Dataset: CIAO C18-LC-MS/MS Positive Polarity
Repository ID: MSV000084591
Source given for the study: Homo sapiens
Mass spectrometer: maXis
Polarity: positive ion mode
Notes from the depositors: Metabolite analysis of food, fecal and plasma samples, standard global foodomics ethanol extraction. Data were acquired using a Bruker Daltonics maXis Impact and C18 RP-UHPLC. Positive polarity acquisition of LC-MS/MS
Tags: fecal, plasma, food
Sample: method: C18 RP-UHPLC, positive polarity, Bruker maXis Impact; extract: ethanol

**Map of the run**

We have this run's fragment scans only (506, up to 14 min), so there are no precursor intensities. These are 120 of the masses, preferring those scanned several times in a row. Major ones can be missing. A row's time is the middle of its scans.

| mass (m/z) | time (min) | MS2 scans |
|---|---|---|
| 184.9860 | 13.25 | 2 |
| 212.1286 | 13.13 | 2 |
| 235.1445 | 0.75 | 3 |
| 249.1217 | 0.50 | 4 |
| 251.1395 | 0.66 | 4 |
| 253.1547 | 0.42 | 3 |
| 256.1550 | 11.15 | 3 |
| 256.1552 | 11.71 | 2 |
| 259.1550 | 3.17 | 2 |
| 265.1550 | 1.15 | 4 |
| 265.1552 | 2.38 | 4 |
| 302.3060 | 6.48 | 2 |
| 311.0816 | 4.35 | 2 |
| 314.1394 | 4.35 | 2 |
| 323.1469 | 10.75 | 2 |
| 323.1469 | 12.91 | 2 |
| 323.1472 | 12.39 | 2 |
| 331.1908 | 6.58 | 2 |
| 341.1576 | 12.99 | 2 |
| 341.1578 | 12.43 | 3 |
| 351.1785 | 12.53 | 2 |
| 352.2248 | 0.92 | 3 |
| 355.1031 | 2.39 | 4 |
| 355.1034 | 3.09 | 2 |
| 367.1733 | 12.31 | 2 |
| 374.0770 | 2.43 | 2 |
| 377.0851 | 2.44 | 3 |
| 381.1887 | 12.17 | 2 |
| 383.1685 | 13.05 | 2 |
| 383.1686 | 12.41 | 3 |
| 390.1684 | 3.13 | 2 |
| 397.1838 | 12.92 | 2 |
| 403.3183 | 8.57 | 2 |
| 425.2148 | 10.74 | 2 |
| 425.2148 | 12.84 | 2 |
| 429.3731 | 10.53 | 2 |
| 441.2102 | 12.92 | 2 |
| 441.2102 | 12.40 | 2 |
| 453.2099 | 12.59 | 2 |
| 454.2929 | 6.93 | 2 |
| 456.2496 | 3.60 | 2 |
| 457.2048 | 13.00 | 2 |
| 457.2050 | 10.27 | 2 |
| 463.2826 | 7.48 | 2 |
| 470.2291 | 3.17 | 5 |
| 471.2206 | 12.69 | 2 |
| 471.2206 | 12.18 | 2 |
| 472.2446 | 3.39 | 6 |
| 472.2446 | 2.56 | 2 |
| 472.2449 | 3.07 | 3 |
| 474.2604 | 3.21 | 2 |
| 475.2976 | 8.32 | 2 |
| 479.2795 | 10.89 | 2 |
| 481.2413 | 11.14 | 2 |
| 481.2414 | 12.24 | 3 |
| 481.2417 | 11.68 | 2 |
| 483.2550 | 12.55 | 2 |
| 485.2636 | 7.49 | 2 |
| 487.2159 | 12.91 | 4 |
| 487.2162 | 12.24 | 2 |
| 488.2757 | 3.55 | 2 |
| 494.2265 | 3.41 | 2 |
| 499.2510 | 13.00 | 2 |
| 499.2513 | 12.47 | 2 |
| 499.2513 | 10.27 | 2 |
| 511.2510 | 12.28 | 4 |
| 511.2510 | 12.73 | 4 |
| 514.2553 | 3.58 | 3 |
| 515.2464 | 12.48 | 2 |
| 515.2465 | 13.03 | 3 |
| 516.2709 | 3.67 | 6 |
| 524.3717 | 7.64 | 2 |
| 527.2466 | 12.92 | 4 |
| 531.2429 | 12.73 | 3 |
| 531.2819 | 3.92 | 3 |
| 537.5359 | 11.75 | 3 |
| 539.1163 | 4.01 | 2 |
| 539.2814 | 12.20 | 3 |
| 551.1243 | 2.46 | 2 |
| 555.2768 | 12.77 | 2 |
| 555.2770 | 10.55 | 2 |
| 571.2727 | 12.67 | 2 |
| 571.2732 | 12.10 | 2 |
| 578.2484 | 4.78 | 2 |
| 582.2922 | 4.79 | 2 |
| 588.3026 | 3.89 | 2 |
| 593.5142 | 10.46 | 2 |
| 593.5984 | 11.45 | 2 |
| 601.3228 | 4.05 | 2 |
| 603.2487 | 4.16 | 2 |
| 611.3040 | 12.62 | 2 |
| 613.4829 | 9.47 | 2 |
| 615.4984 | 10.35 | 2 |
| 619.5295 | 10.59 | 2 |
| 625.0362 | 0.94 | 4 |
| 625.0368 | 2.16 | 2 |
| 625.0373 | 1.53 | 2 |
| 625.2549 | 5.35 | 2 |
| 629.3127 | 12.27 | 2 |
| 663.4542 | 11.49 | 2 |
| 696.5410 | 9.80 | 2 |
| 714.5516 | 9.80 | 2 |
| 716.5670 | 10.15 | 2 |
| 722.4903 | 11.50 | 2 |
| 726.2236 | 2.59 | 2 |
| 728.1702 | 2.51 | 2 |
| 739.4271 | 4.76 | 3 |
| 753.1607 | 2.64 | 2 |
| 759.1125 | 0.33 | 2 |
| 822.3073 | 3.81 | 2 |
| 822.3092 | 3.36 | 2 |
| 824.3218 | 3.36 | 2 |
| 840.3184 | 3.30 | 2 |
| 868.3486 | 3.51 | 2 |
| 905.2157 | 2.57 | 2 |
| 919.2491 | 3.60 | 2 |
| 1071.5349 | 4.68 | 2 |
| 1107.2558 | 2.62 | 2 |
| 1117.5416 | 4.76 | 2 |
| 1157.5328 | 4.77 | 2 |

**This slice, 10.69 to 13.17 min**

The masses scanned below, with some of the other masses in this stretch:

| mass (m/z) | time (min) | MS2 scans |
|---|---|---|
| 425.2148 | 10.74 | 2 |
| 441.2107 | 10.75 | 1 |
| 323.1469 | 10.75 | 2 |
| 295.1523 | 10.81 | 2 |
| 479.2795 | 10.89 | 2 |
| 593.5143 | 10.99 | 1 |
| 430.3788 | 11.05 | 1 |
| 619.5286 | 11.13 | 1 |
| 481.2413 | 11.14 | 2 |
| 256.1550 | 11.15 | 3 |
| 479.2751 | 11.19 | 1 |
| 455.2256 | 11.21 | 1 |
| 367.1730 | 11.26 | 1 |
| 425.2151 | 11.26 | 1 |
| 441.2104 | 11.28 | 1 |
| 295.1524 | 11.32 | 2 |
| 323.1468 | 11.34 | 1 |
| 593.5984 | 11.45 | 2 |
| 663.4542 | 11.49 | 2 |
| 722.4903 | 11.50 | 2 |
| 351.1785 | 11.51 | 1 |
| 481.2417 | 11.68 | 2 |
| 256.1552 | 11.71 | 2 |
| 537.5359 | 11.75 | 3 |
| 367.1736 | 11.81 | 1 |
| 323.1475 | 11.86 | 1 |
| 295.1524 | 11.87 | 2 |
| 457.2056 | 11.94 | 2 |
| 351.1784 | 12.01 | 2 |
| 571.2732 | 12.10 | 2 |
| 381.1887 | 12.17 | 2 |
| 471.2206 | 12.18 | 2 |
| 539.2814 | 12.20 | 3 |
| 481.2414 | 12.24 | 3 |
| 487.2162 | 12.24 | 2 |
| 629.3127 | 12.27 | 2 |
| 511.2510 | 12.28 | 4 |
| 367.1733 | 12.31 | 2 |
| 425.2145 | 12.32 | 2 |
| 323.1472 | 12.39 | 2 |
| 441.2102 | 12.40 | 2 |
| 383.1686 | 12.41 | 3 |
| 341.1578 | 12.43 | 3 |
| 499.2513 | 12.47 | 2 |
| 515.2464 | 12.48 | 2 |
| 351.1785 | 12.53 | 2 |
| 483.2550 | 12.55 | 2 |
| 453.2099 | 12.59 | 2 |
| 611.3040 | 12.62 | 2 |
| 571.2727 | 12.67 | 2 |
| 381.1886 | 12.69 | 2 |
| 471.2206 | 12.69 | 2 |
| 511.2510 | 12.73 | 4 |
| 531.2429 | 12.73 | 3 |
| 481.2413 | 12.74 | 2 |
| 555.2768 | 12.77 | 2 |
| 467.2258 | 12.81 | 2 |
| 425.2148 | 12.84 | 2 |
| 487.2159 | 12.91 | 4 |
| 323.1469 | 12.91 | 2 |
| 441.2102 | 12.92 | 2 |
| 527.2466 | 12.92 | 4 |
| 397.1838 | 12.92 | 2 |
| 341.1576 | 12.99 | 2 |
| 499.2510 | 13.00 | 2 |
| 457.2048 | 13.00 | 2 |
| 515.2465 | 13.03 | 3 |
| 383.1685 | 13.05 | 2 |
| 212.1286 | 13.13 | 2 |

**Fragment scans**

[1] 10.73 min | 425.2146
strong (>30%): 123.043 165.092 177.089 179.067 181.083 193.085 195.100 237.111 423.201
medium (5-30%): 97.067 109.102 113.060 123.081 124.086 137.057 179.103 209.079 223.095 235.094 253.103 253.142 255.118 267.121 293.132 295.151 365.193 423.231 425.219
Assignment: Likely formula C20H34O8 ([M+Na]+, ion C20H34NaO8+).
Peak formulas, by exact mass:
  109.102 C8H13+
  113.060 C6H9O2+
  123.081 C8H11O+
  165.092 C10H13O2+
  177.089 C9H14NaO2+
  181.083 C8H14NaO3+
  193.085 C9H14NaO3+
  195.100 C9H16NaO3+
  223.095 C10H16NaO4+
  235.094 C11H16NaO4+
  253.142 C12H22NaO4+
  267.121 C12H20NaO5+
  425.219 precursor

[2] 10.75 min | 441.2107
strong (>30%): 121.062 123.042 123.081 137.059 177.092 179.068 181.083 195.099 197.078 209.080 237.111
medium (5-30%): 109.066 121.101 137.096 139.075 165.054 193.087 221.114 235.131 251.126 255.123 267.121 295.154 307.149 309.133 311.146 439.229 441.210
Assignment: Likely formula C20H34O9 ([M+Na]+, ion C20H34NaO9+). A better scan would help confirm this.
Peak formulas, by exact mass:
  109.066 C7H9O+
  121.062 C6H10NaO+
  121.101 C9H13+
  123.081 C8H11O+
  137.096 C9H13O+
  165.054 C7H10NaO3+
  177.092 C11H13O2+
  179.068 C8H12NaO3+
  181.083 C8H14NaO3+
  193.087 C11H13O3+
  195.099 C9H16NaO3+
  235.131 C12H20NaO3+
  251.126 C12H20NaO4+
  267.121 C12H20NaO5+
  309.133 C14H22NaO6+
  311.146 C14H24NaO6+
  441.210 precursor

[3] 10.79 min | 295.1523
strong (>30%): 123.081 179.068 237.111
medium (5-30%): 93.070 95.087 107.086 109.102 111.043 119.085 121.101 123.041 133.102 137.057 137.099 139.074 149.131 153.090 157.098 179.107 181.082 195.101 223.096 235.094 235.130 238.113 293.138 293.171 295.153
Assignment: Ion formula probably C16H23O5+. This spectrum alone may not be enough to confirm it.

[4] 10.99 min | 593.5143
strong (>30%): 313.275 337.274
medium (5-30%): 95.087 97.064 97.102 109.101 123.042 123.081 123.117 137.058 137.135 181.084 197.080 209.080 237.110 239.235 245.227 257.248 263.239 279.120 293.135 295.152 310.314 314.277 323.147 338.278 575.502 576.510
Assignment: Ion formula probably C37H69O5+.
Peak formulas, by exact mass:
  95.087 C7H11+
  97.064 C6H9O+
  97.102 C7H13+
  109.101 C8H13+
  123.081 C8H11O+
  123.117 C9H15+
  245.227 C18H29+
  257.248 C16H33O2+
  263.239 C18H31O+
  313.275 C19H37O3+
  337.274 C21H37O3+

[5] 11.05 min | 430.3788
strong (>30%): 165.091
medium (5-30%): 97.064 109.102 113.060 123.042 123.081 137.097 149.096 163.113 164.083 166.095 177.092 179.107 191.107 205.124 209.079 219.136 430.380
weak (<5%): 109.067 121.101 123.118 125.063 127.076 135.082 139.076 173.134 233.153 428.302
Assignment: Ion formula probably C29H49O2+. The selected precursor is its M+1 isotope peak.

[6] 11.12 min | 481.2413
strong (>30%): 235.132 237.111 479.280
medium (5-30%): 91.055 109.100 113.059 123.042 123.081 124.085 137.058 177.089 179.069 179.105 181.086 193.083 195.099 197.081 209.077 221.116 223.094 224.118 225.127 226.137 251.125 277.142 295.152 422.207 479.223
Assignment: Small ions: 91.055 C7H7+.

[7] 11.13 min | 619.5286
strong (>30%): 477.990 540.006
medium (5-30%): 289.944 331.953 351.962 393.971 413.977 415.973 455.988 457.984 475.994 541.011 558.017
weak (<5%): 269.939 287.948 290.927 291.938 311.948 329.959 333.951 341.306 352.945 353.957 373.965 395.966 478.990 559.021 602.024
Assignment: Composition C39H71O5+; not identified further. Some main peaks are unassigned, so the spectrum may be mixed.

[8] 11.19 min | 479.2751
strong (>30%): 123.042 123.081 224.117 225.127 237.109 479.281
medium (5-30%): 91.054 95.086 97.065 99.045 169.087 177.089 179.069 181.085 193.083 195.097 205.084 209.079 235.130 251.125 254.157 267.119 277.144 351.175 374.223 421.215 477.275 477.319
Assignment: Small ions: 123.081 C8H11O+, 95.086 C7H11+, 91.054 C7H7+. Often a marker: 91.054 (benzyl or tropylium); isomers are possible.

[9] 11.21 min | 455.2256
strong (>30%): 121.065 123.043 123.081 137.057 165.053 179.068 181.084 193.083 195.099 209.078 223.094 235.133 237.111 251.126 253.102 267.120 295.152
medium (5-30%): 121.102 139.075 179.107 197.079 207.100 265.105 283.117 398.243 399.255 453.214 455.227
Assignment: Small ions: 121.102 C9H13+.

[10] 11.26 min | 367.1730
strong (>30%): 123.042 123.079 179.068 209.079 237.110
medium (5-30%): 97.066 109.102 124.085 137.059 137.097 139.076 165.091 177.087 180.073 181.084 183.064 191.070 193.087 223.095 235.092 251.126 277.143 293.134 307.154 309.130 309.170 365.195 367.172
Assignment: Ion formula probably C17H28NaO7+. This spectrum alone may not be enough to confirm it.
Peak formulas, by exact mass:
  97.066 C6H9O+
  109.102 C8H13+
  123.079 C6H12NaO+
  137.097 C9H13O+
  139.076 C8H11O2+
  165.091 C10H13O2+
  179.068 C8H12NaO3+
  181.084 C8H14NaO3+
  183.064 C7H12NaO4+
  191.070 C9H12NaO3+
  193.087 C11H13O3+
  223.095 C10H16NaO4+
  251.126 C12H20NaO4+
  307.154 C15H24NaO5+
  367.172 precursor

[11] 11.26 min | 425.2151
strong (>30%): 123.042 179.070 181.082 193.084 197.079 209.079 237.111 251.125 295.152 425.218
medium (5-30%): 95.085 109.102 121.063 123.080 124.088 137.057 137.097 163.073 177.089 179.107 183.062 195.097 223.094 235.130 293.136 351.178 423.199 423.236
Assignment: Likely formula C20H34O8 ([M+Na]+, ion C20H34NaO8+).
Peak formulas, by exact mass:
  95.085 C7H11+
  109.102 C8H13+
  121.063 C6H10NaO+
  123.080 C8H11O+
  137.097 C9H13O+
  163.073 C8H12NaO2+
  177.089 C9H14NaO2+
  179.070 C10H11O3+
  179.107 C11H15O2+
  193.084 C9H14NaO3+
  197.079 C8H14NaO4+
  223.094 C10H16NaO4+
  235.130 C12H20NaO3+
  293.136 C14H22NaO5+
  295.152 C14H24NaO5+
  351.178 C17H28NaO6+
  425.218 precursor

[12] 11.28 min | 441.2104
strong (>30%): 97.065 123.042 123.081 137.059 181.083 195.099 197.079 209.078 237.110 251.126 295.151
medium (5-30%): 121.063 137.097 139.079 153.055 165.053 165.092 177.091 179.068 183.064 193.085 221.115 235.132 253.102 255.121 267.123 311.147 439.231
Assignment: Likely formula C20H34O9 ([M+Na]+, ion C20H34NaO9+). A better scan would help confirm this.
Peak formulas, by exact mass:
  97.065 C6H9O+
  121.063 C6H10NaO+
  123.081 C8H11O+
  137.097 C9H13O+
  153.055 C8H9O3+
  165.053 C7H10NaO3+
  165.092 C10H13O2+
  177.091 C11H13O2+
  179.068 C8H12NaO3+
  181.083 C8H14NaO3+
  183.064 C7H12NaO4+
  193.085 C9H14NaO3+
  195.099 C9H16NaO3+
  197.079 C8H14NaO4+
  221.115 C11H18NaO3+
  235.132 C12H20NaO3+
  251.126 C12H20NaO4+
  255.121 C11H20NaO5+
  295.151 C14H24NaO5+
  311.147 C14H24NaO6+

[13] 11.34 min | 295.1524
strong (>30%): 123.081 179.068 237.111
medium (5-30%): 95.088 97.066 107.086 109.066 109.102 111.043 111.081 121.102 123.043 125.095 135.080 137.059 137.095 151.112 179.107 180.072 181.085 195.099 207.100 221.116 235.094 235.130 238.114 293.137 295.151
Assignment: Ion formula probably C16H23O5+. This spectrum alone may not be enough to confirm it.

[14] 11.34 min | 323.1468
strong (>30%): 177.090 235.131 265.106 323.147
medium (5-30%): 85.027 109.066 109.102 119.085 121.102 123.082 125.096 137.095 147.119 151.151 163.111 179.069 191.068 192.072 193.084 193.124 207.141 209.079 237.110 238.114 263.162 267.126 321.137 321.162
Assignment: Ion formula probably C15H24NaO6+.
Peak formulas, by exact mass:
  85.027 C2H6NaO2+
  109.066 C7H9O+
  109.102 C8H13+
  119.085 C9H11+
  121.102 C9H13+
  125.096 C8H13O+
  137.095 C7H14NaO+
  163.111 C9H16NaO+
  177.090 C9H14NaO2+
  179.069 C8H12NaO3+
  191.068 C9H12NaO3+
  193.084 C9H14NaO3+
  193.124 C12H17O2+
  235.131 C12H20NaO3+
  265.106 C12H18NaO5+
  323.147 precursor

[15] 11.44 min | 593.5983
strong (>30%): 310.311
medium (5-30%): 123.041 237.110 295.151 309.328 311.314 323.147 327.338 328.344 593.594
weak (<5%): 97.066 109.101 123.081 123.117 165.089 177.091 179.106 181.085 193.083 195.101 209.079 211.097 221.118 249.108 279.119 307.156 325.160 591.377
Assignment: [M+H]+ of C38H76N2O2; a weak lead is CCCCCCCCCCCCCCCCCC(=O)NCCNC(=O)CCCCCCCCCCCCCCCCC or something close to it.
Peak formulas, by exact mass:
  109.101 C8H13+
  179.106 C11H15O2+
  309.328 C20H41N2+
  310.311 C20H40NO+
  327.338 C20H43N2O+
  593.594 precursor

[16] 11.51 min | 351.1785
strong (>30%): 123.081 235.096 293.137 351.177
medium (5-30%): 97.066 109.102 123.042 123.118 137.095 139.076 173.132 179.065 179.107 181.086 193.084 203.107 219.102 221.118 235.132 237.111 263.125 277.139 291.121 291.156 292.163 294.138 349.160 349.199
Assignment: Likely formula C17H28O6 ([M+Na]+, ion C17H28NaO6+).
Peak formulas, by exact mass:
  97.066 C6H9O+
  109.102 C8H13+
  123.081 C8H11O+
  123.118 C9H15+
  137.095 C7H14NaO+
  139.076 C8H11O2+
  179.107 C11H15O2+
  181.086 C10H13O3+
  193.084 C9H14NaO3+
  221.118 C13H17O3+
  235.096 C11H16NaO4+
  235.132 C12H20NaO3+
  291.121 C14H20NaO5+
  291.156 C15H24NaO4+
  293.137 C14H22NaO5+
  351.177 precursor

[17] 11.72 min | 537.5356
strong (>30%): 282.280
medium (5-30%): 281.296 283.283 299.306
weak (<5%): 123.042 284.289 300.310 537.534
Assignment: [M+H]+ of C34H68N2O2; a weak lead is N-[2-(hexadecanoylamino)ethyl]hexadecanamide, CCCCCCCCCCCCCCCC(=O)NCCNC(=O)CCCCCCCCCCCCCCC or something close to it. Likely class: Fatty Acyls.
Peak formulas, by exact mass:
  281.296 C18H37N2+
  282.280 C18H36NO+
  299.306 C18H39N2O+
  537.534 precursor

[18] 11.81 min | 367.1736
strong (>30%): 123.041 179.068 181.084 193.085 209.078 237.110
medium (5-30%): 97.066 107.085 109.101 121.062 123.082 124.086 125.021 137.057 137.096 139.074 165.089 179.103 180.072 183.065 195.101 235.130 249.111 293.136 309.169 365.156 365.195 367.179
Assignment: Ion formula probably C17H28NaO7+. This spectrum alone may not be enough to confirm it.
Peak formulas, by exact mass:
  97.066 C6H9O+
  107.085 C8H11+
  109.101 C8H13+
  121.062 C6H10NaO+
  123.082 C8H11O+
  125.021 C4H6NaO3+
  137.096 C9H13O+
  139.074 C6H12NaO2+
  165.089 C8H14NaO2+
  179.068 C8H12NaO3+
  181.084 C8H14NaO3+
  183.065 C9H11O4+
  193.085 C9H14NaO3+
  195.101 C9H16NaO3+
  249.111 C12H18NaO4+
  293.136 C14H22NaO5+
  309.169 C15H26NaO5+

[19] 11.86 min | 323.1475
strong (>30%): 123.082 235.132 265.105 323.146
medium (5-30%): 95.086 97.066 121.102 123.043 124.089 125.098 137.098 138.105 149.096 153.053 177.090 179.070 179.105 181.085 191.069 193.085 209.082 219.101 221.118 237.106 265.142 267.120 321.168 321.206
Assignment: Ion formula probably C15H24NaO6+.
Peak formulas, by exact mass:
  95.086 C7H11+
  121.102 C9H13+
  123.082 C8H11O+
  153.053 C6H10NaO3+
  177.090 C9H14NaO2+
  179.070 C10H11O3+
  179.105 C9H16NaO2+
  181.085 C8H14NaO3+
  191.069 C9H12NaO3+
  193.085 C9H14NaO3+
  219.101 C11H16NaO3+
  221.118 C13H17O3+
  235.132 C12H20NaO3+
  265.105 C12H18NaO5+
  265.142 C13H22NaO4+
  267.120 C12H20NaO5+
  323.146 precursor

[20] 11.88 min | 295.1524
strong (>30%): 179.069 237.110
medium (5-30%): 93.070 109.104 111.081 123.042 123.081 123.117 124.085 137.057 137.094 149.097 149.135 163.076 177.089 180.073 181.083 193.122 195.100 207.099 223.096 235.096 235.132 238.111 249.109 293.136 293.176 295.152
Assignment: Ion formula probably C14H24NaO5+.
Peak formulas, by exact mass:
  93.070 C7H9+
  111.081 C7H11O+
  123.081 C8H11O+
  123.117 C9H15+
  137.094 C7H14NaO+
  149.097 C10H13O+
  177.089 C9H14NaO2+
  179.069 C8H12NaO3+
  195.100 C9H16NaO3+
  207.099 C10H16NaO3+
  223.096 C10H16NaO4+
  235.096 C11H16NaO4+
  235.132 C12H20NaO3+
  295.152 precursor
Candidates for C14H24O5 [M+Na]+, with the chance of each:
  0.16 1,2-bis[(4S)-2,2-dimethyl-1,3-dioxolan-4-yl]but-3-en-2-ol, C=CC(O)(CC1COC(C)(C)O1)C1COC(C)(C)O1
  0.84 none of these

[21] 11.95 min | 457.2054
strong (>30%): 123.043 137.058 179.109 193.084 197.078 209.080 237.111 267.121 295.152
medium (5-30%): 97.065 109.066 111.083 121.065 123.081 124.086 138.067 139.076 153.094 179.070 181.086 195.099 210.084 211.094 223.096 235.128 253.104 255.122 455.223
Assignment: Ion formula probably C20H34NaO10+. A better scan would help confirm this.
Peak formulas, by exact mass:
  97.065 C6H9O+
  109.066 C7H9O+
  121.065 C8H9O+
  123.081 C8H11O+
  139.076 C8H11O2+
  179.070 C10H11O3+
  179.109 C11H15O2+
  181.086 C10H13O3+
  193.084 C9H14NaO3+
  197.078 C8H14NaO4+
  211.094 C9H16NaO4+
  223.096 C10H16NaO4+
  267.121 C12H20NaO5+
  295.152 C14H24NaO5+

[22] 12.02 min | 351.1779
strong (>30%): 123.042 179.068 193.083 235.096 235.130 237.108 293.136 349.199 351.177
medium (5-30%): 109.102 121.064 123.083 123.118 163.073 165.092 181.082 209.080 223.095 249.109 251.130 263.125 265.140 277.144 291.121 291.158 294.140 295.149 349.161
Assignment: Likely formula C17H28O6 ([M+Na]+, ion C17H28NaO6+).
Peak formulas, by exact mass:
  109.102 C8H13+
  121.064 C6H10NaO+
  123.118 C9H15+
  163.073 C8H12NaO2+
  165.092 C10H13O2+
  179.068 C8H12NaO3+
  193.083 C9H14NaO3+
  223.095 C10H16NaO4+
  235.096 C11H16NaO4+
  235.130 C12H20NaO3+
  249.109 C12H18NaO4+
  251.130 C14H19O4+
  263.125 C13H20NaO4+
  291.121 C14H20NaO5+
  291.158 C15H24NaO4+
  293.136 C14H22NaO5+
  351.177 precursor

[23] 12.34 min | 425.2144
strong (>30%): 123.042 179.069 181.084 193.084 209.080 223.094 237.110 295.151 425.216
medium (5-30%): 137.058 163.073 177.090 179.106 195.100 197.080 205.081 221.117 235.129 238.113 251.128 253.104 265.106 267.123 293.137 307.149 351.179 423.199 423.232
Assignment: Likely formula C20H34O8 ([M+Na]+, ion C20H34NaO8+).
Peak formulas, by exact mass:
  163.073 C8H12NaO2+
  177.090 C9H14NaO2+
  179.069 C8H12NaO3+
  179.106 C9H16NaO2+
  181.084 C8H14NaO3+
  193.084 C9H14NaO3+
  195.100 C9H16NaO3+
  197.080 C8H14NaO4+
  223.094 C10H16NaO4+
  251.128 C14H19O4+
  253.104 C11H18NaO5+
  265.106 C12H18NaO5+
  293.137 C14H22NaO5+
  295.151 C14H24NaO5+
  351.179 C17H28NaO6+
  425.216 precursor

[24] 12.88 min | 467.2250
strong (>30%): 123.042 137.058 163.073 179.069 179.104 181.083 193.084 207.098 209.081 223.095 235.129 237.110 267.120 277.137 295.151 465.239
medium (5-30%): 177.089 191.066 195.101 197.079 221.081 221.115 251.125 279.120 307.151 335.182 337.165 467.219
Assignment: Precursor loses C5H8O4 to 335.182.

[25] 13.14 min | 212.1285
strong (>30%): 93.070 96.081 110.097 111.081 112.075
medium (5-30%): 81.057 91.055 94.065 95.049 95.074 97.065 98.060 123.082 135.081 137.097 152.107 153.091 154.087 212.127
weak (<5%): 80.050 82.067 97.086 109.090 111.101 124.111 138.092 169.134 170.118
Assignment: Composition C11H18NO3+; not identified further.
Peak formulas, by exact mass:
  80.050 C5H6N+
  91.055 C7H7+
  93.070 C7H9+
  94.065 C6H8N+
  95.049 C6H7O+
  96.081 C6H10N+
  97.065 C6H9O+
  98.060 C5H8NO+
  110.097 C7H12N+
  111.081 C7H11O+
  112.075 C6H10NO+
  123.082 C8H11O+
  135.081 C9H11O+
  137.097 C9H13O+
  138.092 C8H12NO+
  153.091 C9H13O2+
  154.087 C8H12NO2+
  212.127 precursor

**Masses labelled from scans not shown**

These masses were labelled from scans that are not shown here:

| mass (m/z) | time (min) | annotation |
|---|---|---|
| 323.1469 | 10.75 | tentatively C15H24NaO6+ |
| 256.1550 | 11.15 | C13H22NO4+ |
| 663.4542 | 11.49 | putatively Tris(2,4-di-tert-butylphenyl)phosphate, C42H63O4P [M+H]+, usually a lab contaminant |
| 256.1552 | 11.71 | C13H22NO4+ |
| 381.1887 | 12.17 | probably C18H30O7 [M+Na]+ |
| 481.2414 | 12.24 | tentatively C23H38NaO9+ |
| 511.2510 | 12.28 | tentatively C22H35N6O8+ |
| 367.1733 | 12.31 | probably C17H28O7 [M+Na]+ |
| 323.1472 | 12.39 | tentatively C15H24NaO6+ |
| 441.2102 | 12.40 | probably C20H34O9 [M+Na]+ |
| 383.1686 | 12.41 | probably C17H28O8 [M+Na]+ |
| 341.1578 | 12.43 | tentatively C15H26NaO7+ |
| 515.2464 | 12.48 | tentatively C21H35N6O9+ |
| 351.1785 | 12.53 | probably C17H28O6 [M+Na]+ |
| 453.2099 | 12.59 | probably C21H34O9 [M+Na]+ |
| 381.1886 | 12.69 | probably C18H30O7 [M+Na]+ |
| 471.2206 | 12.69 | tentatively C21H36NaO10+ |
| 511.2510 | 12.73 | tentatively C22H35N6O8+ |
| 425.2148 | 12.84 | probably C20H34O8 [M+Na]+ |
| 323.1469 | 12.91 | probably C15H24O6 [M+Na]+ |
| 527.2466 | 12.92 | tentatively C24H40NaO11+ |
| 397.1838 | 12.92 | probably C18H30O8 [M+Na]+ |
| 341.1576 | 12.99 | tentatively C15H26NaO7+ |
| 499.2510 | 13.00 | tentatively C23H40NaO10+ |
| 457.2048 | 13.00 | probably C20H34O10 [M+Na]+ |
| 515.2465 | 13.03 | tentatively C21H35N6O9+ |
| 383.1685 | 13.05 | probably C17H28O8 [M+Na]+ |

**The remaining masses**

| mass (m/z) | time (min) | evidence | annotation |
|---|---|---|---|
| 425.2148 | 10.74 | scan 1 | probably C20H34O8 [M+Na]+ |
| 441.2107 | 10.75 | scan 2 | probably C20H34O9 [M+Na]+ |
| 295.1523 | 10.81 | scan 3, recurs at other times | tentatively C16H23O5+ (perhaps background, or a peak's tail) |
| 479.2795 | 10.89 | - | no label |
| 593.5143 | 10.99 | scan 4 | tentatively C37H69O5+ |
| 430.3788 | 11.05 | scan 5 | perhaps an isotope peak of C29H49O2+ |
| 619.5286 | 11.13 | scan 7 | probably C39H71O5+ (the spectrum may be mixed) |
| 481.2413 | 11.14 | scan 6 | no label |
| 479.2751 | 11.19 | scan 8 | no label |
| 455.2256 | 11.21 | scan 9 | no label |
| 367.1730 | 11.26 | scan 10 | tentatively C17H28NaO7+ |
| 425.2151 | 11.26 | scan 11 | probably C20H34O8 [M+Na]+ |
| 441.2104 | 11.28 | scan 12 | probably C20H34O9 [M+Na]+ |
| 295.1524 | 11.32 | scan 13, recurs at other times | tentatively C16H23O5+ (perhaps background, or a peak's tail) |
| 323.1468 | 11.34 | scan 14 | tentatively C15H24NaO6+ |
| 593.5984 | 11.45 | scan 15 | tentatively CCCCCCCCCCCCCCCCCC(=O)NCCNC(=O)CCCCCCCCCCCCCCCCC or an isomer, C38H76N2O2 [M+H]+, usually a lab contaminant |
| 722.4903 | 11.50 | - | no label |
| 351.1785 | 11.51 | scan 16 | probably C17H28O6 [M+Na]+ |
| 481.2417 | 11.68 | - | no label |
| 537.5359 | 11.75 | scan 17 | tentatively N-[2-(hexadecanoylamino)ethyl]hexadecanamide or an isomer, C34H68N2O2 [M+H]+, usually a lab contaminant |
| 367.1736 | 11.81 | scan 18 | tentatively C17H28NaO7+ |
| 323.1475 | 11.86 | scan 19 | tentatively C15H24NaO6+ |
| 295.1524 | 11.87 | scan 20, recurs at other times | tentatively C14H24NaO5+ (perhaps background, or a peak's tail) |
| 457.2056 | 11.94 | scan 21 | tentatively C20H34NaO10+ |
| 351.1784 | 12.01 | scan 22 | probably C17H28O6 [M+Na]+ |
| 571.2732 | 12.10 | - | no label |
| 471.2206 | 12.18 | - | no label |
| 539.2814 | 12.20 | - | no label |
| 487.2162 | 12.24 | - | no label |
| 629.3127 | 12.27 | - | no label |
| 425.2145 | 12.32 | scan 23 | probably C20H34O8 [M+Na]+ |
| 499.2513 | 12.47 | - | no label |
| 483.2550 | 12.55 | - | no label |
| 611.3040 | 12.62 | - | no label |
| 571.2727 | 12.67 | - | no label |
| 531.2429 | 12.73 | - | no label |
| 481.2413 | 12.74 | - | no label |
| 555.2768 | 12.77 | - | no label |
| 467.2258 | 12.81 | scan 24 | no label |
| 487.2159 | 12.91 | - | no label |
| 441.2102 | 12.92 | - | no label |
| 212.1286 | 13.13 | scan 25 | C11H18NO3+ |